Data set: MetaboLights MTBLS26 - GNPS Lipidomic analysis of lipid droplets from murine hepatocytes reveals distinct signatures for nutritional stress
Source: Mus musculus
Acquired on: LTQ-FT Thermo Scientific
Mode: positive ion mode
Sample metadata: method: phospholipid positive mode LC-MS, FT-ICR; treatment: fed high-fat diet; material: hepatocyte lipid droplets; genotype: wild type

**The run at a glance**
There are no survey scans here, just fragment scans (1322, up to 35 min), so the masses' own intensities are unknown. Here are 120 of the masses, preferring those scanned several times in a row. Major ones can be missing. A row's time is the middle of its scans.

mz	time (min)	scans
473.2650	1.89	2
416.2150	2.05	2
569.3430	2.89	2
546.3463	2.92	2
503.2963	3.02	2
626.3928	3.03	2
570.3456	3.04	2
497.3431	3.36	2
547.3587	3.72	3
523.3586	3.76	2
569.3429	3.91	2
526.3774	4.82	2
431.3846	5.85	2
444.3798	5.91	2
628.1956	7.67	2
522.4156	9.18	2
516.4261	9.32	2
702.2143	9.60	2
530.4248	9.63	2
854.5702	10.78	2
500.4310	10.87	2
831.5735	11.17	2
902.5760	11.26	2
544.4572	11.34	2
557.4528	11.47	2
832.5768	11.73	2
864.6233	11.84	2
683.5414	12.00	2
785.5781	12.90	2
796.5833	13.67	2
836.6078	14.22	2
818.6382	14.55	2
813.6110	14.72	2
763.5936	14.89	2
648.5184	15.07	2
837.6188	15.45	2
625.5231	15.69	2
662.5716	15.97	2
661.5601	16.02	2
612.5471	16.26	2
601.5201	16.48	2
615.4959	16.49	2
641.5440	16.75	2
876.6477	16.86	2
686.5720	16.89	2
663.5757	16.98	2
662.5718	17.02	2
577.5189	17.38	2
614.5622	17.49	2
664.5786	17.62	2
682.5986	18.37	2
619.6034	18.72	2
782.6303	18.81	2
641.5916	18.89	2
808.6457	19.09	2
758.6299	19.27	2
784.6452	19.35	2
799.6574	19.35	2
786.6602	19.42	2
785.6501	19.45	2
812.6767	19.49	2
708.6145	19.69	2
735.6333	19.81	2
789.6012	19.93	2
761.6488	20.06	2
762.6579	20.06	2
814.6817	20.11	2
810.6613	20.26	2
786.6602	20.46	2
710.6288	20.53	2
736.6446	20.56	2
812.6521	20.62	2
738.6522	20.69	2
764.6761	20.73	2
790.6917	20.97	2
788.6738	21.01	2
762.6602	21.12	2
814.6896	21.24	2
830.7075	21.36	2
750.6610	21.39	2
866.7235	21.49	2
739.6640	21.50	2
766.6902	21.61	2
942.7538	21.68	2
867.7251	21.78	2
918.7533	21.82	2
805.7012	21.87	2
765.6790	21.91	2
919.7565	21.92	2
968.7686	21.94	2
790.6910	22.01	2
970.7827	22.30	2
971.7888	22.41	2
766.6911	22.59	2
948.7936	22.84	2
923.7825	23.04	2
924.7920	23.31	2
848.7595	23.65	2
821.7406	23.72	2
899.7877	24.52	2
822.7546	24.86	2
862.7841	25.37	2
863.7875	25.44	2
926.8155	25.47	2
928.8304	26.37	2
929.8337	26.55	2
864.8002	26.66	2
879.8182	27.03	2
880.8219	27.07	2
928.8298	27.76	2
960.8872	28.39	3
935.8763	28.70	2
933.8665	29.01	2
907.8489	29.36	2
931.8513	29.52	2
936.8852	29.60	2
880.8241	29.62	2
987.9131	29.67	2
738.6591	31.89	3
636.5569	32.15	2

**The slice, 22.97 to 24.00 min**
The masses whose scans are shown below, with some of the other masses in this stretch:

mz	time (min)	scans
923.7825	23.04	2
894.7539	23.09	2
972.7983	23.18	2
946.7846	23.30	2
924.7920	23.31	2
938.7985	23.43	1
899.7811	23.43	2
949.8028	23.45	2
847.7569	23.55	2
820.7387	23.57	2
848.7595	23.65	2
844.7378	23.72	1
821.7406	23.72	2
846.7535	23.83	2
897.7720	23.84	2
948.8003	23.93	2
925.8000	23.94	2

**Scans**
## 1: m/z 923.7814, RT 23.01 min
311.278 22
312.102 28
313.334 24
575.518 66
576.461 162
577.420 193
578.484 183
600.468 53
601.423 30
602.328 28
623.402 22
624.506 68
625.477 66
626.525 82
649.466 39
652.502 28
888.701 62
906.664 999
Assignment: Best ion formula, uncertain: C59H104NO6+. The selected precursor is its M+1 isotope peak.

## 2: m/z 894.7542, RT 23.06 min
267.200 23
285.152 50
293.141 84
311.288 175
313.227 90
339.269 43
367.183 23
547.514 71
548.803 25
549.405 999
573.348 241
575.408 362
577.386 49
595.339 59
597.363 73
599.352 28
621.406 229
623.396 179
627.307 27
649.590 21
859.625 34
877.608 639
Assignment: Best ion formula, uncertain: C57H100NO6+. Some main peaks are unassigned, so the spectrum may be mixed.

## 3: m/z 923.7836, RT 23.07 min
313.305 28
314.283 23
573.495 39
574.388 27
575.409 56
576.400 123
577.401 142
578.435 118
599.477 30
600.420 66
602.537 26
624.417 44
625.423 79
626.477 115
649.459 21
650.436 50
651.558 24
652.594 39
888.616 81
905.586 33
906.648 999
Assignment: Best ion formula, uncertain: C59H104NO6+. The selected precursor is its M+1 isotope peak.

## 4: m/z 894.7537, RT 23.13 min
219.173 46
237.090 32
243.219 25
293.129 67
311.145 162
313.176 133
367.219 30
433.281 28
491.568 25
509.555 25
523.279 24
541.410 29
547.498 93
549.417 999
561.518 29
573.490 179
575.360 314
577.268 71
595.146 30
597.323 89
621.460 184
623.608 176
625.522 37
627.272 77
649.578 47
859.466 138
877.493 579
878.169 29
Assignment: Best ion formula, uncertain: C57H100NO6+.
Assigned peaks: 649.578 C41H77O5+; 623.608 C44H79O+; 573.490 C37H65O4+; 549.417 C33H57O6+; 547.498 C32H67O6+; 311.145 C23H19O+; 219.173 C15H23O+

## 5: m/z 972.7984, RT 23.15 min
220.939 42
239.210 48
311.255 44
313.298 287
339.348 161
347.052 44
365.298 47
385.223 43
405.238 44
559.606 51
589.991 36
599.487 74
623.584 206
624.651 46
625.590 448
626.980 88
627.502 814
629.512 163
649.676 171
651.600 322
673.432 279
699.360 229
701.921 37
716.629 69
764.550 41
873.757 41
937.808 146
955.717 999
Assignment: Best ion formula, uncertain: C63H106NO6+.
Assigned peaks: 716.629 C49H82NO2+; 629.512 C40H69O5+; 627.502 C40H67O5+; 625.590 C43H77O2+; 599.487 C42H63O2+; 311.255 C19H35O3+

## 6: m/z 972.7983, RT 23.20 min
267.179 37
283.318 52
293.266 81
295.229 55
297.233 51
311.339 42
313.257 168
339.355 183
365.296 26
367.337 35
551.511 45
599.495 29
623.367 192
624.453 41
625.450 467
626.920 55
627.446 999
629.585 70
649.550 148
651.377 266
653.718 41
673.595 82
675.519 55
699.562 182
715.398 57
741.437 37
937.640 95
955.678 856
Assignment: Best ion formula, uncertain: C63H106NO6+.
Assigned peaks: 699.562 C44H75O6+; 673.595 C47H77O2+; 649.550 C44H73O3+; 629.585 C42H77O3+; 625.450 C39H61O6+

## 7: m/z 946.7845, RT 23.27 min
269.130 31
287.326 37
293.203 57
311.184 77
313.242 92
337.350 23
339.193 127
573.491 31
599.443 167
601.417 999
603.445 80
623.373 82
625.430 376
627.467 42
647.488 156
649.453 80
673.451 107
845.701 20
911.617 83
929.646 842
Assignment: Best ion formula, uncertain: C61H104NO6+. Some main peaks are unassigned, so the spectrum may be mixed.

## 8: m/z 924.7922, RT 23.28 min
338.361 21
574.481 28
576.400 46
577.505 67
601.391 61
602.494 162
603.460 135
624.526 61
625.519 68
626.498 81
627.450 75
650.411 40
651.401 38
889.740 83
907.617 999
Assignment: Best ion formula, uncertain: C59H106NO6+. This scan alone may not settle the call. Some main peaks are unassigned, so the spectrum may be mixed.

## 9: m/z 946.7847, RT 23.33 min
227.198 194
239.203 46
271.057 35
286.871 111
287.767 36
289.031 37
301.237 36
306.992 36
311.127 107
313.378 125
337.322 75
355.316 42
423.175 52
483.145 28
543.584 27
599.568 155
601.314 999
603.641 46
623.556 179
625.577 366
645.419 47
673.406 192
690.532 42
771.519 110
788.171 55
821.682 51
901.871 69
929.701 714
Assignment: Best ion formula, uncertain: C61H104NO6+. Some main peaks are unassigned, so the spectrum may be mixed.

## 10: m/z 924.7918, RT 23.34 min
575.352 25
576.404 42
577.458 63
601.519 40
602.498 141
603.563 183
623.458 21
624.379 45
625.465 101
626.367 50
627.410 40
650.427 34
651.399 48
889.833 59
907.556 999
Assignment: Best ion formula, uncertain: C59H106NO6+. This scan alone may not settle the call. Some main peaks are unassigned, so the spectrum may be mixed.

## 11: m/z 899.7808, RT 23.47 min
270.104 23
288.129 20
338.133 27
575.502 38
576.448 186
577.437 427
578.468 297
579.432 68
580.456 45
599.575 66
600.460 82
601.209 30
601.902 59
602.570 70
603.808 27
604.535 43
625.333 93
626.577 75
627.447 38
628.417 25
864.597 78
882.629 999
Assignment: Best ion formula, uncertain: C56H103N2O6+. This ion alone may not settle the call. Some main peaks are unassigned, so the spectrum may be mixed.

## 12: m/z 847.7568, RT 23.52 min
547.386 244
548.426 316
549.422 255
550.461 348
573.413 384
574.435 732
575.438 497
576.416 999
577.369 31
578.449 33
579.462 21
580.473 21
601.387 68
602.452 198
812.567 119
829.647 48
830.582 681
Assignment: Best ion formula, uncertain: C53H100NO6+. The selected precursor is its M+1 isotope peak.

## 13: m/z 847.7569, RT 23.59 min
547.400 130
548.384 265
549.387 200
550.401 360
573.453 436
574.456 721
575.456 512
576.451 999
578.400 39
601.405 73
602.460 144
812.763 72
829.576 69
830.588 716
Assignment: Best ion formula, uncertain: C53H100NO6+. The selected precursor is its M+1 isotope peak.

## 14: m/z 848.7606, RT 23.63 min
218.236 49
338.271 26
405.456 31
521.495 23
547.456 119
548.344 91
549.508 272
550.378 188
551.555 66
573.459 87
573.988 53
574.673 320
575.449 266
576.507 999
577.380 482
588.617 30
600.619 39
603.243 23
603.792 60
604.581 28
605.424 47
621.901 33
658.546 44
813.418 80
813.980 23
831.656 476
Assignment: Best ion formula, uncertain: C53H100NO6+. The selected precursor is its M+2 isotope peak.

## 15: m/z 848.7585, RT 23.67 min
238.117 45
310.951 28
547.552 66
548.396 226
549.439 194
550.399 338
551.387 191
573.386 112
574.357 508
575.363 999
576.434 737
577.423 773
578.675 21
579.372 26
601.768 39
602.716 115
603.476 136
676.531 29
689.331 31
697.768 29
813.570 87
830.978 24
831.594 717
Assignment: Best ion formula, uncertain: C53H100NO6+. The selected precursor is its M+2 isotope peak.

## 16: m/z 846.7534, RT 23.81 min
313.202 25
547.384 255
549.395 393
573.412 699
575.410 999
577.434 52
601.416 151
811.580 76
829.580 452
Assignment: Best ion formula, uncertain: C53H100NO6+. Some main peaks are unassigned, so the spectrum may be mixed.

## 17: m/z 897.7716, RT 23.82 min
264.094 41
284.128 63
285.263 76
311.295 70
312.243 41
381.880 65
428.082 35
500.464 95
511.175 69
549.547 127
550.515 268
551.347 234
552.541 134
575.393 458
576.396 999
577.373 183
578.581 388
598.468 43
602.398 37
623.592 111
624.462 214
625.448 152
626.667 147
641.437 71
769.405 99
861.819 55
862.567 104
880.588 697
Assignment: Best ion formula, uncertain: C57H102NO6+. The selected precursor is its M+1 isotope peak.

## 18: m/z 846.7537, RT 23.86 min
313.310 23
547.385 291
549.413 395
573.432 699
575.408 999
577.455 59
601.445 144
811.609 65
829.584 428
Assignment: Best ion formula, uncertain: C53H100NO6+. This scan alone may not settle the call. Some main peaks are unassigned, so the spectrum may be mixed.

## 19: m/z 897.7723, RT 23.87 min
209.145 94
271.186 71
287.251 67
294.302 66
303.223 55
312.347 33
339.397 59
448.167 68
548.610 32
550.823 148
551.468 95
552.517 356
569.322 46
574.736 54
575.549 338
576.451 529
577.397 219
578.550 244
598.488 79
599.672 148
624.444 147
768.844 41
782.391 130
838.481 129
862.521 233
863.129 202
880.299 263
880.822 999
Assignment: Best ion formula, uncertain: C57H102NO6+. The selected precursor is its M+1 isotope peak.

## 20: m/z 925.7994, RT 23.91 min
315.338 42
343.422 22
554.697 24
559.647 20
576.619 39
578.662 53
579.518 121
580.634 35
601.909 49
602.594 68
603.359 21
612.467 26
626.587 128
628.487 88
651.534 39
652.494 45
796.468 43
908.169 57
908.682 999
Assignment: Best ion formula, uncertain: C59H106NO6+. The selected precursor is its M+1 isotope peak.

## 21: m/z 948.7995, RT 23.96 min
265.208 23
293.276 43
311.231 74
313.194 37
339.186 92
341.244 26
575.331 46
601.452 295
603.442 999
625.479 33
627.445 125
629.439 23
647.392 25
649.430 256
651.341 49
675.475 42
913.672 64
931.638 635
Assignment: Best ion formula, uncertain: C61H106NO6+. This scan alone may not settle the call. Some main peaks are unassigned, so the spectrum may be mixed.

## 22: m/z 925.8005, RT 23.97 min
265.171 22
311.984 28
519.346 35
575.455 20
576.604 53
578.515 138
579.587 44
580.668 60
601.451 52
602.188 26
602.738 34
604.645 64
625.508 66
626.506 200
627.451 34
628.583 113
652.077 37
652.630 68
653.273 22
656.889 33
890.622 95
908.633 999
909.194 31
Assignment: Best ion formula, uncertain: C59H106NO6+. The selected precursor is its M+1 isotope peak.

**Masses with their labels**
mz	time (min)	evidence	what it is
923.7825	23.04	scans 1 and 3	perhaps an isotope peak of C59H104NO6+
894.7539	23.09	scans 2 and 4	tentatively C57H100NO6+ (the spectrum may be mixed)
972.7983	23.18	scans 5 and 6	tentatively C63H106NO6+
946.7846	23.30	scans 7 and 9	tentatively C61H104NO6+ (the spectrum may be mixed)
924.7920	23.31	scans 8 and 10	tentatively C59H106NO6+ (the spectrum may be mixed)
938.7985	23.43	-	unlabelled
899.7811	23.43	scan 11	tentatively C56H103N2O6+ (the spectrum may be mixed)
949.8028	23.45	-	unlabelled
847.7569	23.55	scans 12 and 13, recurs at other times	perhaps an isotope peak of C53H100NO6+ (perhaps background, or a peak's tail)
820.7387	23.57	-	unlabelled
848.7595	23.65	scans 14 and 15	perhaps an isotope peak of C53H100NO6+
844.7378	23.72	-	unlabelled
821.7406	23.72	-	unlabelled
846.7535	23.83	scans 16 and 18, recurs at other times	tentatively C53H100NO6+ (the spectrum may be mixed) (perhaps background, or a peak's tail)
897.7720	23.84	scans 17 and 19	perhaps an isotope peak of C57H102NO6+
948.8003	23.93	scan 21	tentatively C61H106NO6+ (the spectrum may be mixed)
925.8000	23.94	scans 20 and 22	perhaps an isotope peak of C59H106NO6+